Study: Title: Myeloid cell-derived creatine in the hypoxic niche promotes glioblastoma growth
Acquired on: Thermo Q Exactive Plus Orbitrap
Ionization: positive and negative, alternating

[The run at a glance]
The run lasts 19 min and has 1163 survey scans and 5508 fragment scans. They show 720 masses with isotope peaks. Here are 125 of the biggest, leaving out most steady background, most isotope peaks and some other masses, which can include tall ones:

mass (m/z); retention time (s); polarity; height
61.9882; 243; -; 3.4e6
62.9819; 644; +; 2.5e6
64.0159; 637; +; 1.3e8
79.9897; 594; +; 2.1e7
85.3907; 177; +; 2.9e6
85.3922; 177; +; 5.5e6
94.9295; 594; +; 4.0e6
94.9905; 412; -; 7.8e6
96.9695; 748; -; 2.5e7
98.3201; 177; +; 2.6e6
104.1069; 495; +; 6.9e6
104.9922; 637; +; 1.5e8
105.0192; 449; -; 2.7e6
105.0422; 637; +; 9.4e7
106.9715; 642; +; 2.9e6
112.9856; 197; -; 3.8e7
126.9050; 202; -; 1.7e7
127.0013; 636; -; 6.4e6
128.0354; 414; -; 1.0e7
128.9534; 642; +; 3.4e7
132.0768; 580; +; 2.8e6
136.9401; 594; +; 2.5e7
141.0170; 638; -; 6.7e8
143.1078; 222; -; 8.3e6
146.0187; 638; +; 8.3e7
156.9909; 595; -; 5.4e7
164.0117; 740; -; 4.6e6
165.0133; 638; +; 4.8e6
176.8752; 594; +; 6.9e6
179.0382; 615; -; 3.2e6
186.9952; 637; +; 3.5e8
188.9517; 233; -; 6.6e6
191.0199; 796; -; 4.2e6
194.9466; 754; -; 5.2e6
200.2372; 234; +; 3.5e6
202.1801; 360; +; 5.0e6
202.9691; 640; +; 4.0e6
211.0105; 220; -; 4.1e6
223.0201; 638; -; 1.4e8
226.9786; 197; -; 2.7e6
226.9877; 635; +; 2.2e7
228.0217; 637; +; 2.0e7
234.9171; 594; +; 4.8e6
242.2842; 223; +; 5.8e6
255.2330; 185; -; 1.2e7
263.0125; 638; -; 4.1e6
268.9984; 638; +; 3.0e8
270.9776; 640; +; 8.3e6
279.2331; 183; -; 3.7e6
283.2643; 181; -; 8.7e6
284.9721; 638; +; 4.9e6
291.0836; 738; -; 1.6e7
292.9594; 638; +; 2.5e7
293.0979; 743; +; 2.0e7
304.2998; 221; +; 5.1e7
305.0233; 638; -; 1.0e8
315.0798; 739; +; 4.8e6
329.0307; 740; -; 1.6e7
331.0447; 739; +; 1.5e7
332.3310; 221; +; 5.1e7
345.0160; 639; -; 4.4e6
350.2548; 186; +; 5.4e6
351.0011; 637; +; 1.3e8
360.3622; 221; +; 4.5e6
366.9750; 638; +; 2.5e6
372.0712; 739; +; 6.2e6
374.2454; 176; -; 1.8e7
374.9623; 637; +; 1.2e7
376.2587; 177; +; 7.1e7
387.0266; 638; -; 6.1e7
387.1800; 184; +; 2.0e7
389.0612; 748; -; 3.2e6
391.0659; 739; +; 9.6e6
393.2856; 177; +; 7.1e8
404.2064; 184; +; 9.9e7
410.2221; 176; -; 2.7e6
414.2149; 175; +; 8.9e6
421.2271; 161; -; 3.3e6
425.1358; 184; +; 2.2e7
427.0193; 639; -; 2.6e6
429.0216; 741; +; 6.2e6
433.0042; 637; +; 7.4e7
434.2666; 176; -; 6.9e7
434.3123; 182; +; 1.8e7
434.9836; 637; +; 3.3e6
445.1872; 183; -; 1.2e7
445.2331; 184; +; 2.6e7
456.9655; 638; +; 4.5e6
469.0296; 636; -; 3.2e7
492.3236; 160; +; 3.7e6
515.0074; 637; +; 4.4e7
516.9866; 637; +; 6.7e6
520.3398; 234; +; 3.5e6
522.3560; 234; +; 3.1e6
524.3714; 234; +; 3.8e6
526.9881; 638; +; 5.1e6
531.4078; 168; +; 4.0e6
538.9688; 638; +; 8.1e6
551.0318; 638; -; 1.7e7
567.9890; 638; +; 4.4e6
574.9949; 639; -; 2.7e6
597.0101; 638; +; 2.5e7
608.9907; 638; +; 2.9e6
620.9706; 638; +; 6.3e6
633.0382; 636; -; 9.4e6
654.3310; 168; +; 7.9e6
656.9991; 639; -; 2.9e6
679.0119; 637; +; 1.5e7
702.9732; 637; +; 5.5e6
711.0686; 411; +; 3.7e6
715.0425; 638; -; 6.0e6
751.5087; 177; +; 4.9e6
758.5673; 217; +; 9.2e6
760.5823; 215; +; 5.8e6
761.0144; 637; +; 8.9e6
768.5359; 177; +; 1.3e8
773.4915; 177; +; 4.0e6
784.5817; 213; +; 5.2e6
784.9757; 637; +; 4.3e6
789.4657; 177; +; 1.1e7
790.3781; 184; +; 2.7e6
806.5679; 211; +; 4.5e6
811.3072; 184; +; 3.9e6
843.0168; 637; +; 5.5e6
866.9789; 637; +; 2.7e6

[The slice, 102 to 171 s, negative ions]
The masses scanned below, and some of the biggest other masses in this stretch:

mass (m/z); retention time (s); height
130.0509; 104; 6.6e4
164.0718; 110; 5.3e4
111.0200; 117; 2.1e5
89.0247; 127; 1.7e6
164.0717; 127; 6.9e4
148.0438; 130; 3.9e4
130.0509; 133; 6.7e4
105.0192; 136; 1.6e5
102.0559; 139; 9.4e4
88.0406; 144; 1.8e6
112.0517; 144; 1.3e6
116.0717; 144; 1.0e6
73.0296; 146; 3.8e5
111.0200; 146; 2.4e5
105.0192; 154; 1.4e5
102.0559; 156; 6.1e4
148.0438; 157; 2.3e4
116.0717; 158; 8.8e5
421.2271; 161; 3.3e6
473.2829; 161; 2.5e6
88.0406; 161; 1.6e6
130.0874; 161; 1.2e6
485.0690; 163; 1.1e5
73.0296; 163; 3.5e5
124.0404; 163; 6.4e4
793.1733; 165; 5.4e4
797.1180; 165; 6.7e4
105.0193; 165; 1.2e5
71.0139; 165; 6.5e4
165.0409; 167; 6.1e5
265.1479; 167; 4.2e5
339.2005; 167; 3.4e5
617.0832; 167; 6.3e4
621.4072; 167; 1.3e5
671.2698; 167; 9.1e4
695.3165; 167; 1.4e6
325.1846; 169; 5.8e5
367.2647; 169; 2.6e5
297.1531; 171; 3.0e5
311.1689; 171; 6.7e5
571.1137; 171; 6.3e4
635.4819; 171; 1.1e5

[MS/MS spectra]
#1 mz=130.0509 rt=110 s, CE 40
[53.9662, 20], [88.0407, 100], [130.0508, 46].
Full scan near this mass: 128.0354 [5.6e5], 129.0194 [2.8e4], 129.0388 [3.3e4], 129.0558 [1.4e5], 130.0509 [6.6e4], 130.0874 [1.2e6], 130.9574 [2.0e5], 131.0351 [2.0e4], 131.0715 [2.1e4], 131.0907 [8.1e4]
Likely formula C5H9NO3 ([M-H]-, ion C5H8NO3-). A better scan would help confirm this. The spectrum may be mixed.
Annotated peaks: 88.0407 C3H6NO2-; 130.0508 precursor
Structure candidates for C5H9NO3 [M-H]-, most likely first: 43% N-acetylalanine, CC(=O)NC(C)C(=O)O; 17% N-Acetyl-beta-alanine, CC(=O)NCCC(=O)O; 16% 2-(1-hydroxyethenylamino)propanoic acid, C=C(O)NC(C)C(=O)O; 24% not listed

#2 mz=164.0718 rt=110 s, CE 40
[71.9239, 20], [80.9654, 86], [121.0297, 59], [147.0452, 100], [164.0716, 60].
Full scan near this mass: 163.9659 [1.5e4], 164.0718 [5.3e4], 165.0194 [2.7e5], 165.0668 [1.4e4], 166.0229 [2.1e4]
Likely formula C9H11NO2 ([M-H]-, ion C9H10NO2-).
Annotated peaks: 121.0297 C7H5O2-; 147.0452 C9H7O2-; 164.0716 precursor

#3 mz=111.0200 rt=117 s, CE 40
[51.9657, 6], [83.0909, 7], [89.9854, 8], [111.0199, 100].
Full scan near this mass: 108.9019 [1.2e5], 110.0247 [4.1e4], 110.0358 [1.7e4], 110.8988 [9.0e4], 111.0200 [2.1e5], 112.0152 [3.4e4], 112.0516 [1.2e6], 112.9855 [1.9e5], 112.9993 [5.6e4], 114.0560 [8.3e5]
Tentative composition C4H3N2O2-.

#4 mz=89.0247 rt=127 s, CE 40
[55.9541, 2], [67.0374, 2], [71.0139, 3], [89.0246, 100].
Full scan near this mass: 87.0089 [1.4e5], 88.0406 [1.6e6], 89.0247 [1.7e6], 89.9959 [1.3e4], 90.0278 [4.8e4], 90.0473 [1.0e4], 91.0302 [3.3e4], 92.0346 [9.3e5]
Ion formula C3H5O3-; adduct and structure open. A better scan would help confirm this.

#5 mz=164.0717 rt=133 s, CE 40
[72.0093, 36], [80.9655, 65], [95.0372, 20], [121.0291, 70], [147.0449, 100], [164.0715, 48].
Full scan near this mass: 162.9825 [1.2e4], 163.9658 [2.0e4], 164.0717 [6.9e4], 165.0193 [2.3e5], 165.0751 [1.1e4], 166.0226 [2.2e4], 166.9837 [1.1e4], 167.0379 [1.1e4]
Likely Phenylalanine, NC(Cc1ccccc1)C(=O)O or a close isomer (C9H11NO2, [M-H]-).
Annotated peaks: 72.0093 C2H2NO2-; 95.0372 C5H5NO-•; 121.0291 C7H5O2-; 147.0449 C9H7O2-; 164.0715 precursor
Structure candidates for C9H11NO2 [M-H]-, most likely first: 46% Phenylalanine, NC(Cc1ccccc1)C(=O)O; 54% not listed

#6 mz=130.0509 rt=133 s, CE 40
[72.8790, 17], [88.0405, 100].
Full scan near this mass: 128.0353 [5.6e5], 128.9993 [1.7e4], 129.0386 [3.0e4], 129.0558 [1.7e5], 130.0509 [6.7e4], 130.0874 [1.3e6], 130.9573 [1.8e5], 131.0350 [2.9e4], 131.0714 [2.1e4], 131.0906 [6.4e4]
Likely formula C5H9NO3 ([M-H]-, ion C5H8NO3-). A better scan would help confirm this. The spectrum may be mixed.
Annotated peaks: 88.0405 C3H6NO2-
Structure candidates for C5H9NO3 [M-H]-, most likely first: 23% 2-(1-hydroxyethenylamino)propanoic acid, C=C(O)NC(C)C(=O)O; 6% N-acetylalanine, CC(=O)NC(C)C(=O)O; 6% N-Acetyl-beta-alanine, CC(=O)NCCC(=O)O; 65% not listed

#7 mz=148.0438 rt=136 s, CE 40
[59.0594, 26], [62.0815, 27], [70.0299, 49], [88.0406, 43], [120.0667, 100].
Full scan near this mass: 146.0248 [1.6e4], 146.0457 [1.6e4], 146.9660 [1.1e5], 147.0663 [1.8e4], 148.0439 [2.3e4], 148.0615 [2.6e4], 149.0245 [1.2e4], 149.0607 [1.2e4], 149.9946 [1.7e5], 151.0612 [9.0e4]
Ion formula C5H10NO2S-; adduct and structure open. Much of the strong signal is not assigned to this ion. The spectrum may be mixed.

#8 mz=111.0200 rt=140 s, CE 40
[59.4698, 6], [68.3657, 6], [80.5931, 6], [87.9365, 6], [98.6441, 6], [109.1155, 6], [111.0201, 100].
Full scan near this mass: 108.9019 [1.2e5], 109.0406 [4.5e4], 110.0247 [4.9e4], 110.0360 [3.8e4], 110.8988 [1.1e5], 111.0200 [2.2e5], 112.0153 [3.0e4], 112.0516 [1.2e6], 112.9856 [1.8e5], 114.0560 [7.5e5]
Tentative composition C4H3N2O2-. A better scan would help confirm this.

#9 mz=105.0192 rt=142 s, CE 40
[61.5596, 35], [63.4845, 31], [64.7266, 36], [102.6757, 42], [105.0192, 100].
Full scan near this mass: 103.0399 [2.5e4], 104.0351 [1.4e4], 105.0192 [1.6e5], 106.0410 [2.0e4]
Ion formula C3H5O4-; adduct and structure open. A better scan would help confirm this.

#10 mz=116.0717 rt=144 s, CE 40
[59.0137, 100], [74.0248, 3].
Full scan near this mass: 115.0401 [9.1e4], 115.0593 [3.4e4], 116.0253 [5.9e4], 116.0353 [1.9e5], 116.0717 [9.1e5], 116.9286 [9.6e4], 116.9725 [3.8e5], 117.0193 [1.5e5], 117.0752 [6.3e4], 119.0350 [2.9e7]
Ion formula C5H10NO2-; adduct and structure open.
Annotated peaks: 59.0137 C2H3O2-

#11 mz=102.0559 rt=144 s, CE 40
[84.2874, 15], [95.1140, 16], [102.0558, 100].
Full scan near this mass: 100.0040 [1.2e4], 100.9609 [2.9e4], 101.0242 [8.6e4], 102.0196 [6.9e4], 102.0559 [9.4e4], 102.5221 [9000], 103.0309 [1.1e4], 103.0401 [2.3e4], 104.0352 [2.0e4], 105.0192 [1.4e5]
Ion formula C4H8NO2-; adduct and structure open. A better scan would help confirm this.

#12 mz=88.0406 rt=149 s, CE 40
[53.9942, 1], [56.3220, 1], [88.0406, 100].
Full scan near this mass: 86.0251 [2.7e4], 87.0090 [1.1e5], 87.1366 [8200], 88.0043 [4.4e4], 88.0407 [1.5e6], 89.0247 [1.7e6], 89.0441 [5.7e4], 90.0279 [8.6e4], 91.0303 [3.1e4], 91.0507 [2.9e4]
Tentative composition C3H6NO2-. Possibly formed in the source.

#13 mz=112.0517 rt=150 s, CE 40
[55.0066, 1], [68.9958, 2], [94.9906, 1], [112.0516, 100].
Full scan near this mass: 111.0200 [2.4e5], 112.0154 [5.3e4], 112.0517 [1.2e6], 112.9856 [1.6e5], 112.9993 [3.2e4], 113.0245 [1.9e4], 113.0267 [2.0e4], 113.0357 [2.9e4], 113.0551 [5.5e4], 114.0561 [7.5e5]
Tentative composition C4H6N3O-.

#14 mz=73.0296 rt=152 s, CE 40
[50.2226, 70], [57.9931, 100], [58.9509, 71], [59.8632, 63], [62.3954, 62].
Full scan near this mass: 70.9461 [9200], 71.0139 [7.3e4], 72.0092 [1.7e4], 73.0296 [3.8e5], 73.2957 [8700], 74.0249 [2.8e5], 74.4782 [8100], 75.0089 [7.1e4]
Ion formula C3H5O2-; adduct and structure open. Possibly formed in the source. Much of the strong signal is not assigned to this ion.

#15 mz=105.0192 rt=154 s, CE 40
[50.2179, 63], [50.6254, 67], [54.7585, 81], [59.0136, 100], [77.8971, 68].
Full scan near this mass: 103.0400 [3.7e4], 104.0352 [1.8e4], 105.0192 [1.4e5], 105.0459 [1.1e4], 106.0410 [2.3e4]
Ion formula C3H5O4-; adduct and structure open. A better scan would help confirm this. Much of the strong signal is not assigned to this ion.

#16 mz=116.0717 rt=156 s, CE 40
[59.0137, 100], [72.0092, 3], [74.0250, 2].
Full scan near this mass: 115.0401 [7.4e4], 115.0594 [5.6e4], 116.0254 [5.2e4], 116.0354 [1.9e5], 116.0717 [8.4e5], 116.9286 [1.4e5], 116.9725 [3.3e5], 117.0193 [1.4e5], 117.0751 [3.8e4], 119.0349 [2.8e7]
Ion formula C5H10NO2-; adduct and structure open.
Annotated peaks: 59.0137 C2H3O2-

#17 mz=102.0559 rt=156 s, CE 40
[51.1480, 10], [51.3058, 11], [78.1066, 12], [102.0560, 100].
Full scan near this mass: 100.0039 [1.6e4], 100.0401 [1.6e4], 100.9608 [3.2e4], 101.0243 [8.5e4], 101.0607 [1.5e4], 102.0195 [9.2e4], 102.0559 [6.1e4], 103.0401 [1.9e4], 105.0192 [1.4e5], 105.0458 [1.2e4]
Tentative composition C4H8NO2-. A better scan would help confirm this. The spectrum may be mixed.

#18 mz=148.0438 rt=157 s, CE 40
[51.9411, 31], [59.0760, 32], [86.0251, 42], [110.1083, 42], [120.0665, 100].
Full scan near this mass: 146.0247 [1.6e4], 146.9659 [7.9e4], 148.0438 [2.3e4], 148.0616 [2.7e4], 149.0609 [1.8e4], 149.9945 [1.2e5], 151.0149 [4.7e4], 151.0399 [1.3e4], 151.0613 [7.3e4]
Ion formula C5H10NO2S-; adduct and structure open. A better scan would help confirm this. Much of the strong signal is not assigned to this ion. The spectrum may be mixed.

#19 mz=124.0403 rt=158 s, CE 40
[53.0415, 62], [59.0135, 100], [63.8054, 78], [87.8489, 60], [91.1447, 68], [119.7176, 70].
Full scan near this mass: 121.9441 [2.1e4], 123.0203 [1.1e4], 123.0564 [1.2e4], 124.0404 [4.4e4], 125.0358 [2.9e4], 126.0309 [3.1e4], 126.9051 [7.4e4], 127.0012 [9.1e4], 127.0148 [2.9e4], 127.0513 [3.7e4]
Ion formula C6H6NO2-; adduct and structure open. A better scan would help confirm this. Much of the strong signal is not assigned to this ion.

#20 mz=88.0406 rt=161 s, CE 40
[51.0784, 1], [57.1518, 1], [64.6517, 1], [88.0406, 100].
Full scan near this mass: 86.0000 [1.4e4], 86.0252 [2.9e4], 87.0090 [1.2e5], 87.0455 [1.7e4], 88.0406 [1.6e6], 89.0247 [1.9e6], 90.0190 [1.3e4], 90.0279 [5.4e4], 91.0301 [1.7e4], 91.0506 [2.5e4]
Tentative composition C3H6NO2-. Possibly formed in the source.

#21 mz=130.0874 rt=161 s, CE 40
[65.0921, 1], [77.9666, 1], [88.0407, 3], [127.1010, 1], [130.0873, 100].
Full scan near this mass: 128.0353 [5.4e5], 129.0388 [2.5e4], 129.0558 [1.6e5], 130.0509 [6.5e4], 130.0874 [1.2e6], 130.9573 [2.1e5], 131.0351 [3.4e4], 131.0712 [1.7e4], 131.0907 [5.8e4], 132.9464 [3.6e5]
Ion formula C6H12NO2-; adduct and structure open.
Annotated peaks: 88.0407 C3H6NO2-; 130.0873 precursor

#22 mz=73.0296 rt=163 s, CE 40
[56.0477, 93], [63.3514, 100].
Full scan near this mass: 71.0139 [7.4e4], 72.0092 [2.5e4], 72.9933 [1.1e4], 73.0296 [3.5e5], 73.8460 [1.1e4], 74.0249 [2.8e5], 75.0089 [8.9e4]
Ion formula C3H5O2-; adduct and structure open. Possibly formed in the source. Much of the strong signal is not assigned to this ion.

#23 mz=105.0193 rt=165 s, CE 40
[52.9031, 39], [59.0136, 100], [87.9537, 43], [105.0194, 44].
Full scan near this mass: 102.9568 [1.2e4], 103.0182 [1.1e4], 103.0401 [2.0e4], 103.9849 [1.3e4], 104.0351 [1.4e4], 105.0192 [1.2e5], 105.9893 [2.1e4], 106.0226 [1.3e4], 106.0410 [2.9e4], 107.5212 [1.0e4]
Ion formula C3H5O4-; adduct and structure open.
Annotated peaks: 59.0136 C2H3O2-; 105.0194 precursor

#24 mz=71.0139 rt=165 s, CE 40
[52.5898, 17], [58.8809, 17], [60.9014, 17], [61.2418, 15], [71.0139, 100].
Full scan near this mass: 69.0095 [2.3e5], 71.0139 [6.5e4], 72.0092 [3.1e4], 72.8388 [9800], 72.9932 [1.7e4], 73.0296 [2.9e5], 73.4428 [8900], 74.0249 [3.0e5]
Tentative composition C3H3O2-. This ion alone may not settle the call.

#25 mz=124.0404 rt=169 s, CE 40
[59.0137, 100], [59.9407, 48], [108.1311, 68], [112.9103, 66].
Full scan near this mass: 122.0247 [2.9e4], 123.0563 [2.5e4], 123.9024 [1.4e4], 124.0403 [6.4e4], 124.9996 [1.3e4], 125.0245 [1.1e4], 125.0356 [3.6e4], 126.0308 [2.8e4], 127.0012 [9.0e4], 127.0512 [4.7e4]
Likely formula C6H7NO2 ([M-H]-, ion C6H6NO2-). Much of the strong signal is not assigned to this ion.

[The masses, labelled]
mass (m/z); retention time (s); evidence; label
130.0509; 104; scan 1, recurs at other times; probably C5H9NO3 [M-H]- (the spectrum may be mixed) (perhaps background, or a peak's tail)
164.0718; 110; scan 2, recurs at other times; probably C9H11NO2 [M-H]- (perhaps background, or a peak's tail)
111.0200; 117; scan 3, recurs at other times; tentatively C4H3N2O2- (perhaps background, or a peak's tail)
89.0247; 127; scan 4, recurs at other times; probably C3H5O3- (perhaps background, or a peak's tail)
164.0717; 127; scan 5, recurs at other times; likely Phenylalanine or an isomer, C9H11NO2 [M-H]- (perhaps background, or a peak's tail)
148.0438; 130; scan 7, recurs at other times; probably C5H10NO2S- (the spectrum may be mixed) (perhaps background, or a peak's tail)
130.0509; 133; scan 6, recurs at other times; probably C5H9NO3 [M-H]- (the spectrum may be mixed) (perhaps background, or a peak's tail)
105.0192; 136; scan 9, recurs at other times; probably C3H5O4- (perhaps background, or a peak's tail)
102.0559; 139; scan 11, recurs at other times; probably C4H8NO2- (perhaps background, or a peak's tail)
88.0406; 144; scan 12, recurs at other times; tentatively C3H6NO2- (perhaps background, or a peak's tail)
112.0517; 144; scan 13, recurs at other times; tentatively C4H6N3O- (perhaps background, or a peak's tail)
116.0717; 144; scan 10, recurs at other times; C5H10NO2- (perhaps background, or a peak's tail)
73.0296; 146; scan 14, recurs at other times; probably C3H5O2- (the spectrum may be mixed) (perhaps background, or a peak's tail)
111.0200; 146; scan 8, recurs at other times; tentatively C4H3N2O2- (perhaps background, or a peak's tail)
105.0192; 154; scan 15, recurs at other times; probably C3H5O4- (the spectrum may be mixed) (perhaps background, or a peak's tail)
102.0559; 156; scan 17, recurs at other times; tentatively C4H8NO2- (the spectrum may be mixed) (perhaps background, or a peak's tail)
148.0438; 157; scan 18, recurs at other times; probably C5H10NO2S- (the spectrum may be mixed) (perhaps background, or a peak's tail)
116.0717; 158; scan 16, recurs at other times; C5H10NO2- (perhaps background, or a peak's tail)
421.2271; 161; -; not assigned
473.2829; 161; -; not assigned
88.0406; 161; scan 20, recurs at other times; tentatively C3H6NO2- (perhaps background, or a peak's tail)
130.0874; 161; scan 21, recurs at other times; C6H12NO2- (perhaps background, or a peak's tail)
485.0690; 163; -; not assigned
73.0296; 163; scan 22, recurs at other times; probably C3H5O2- (the spectrum may be mixed) (perhaps background, or a peak's tail)
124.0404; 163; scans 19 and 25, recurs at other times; probably C6H7NO2 [M-H]- (the spectrum may be mixed) (perhaps background, or a peak's tail)
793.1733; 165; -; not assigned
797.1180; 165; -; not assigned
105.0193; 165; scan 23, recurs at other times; C3H5O4- (perhaps background, or a peak's tail)
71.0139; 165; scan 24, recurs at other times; tentatively C3H3O2- (perhaps background, or a peak's tail)
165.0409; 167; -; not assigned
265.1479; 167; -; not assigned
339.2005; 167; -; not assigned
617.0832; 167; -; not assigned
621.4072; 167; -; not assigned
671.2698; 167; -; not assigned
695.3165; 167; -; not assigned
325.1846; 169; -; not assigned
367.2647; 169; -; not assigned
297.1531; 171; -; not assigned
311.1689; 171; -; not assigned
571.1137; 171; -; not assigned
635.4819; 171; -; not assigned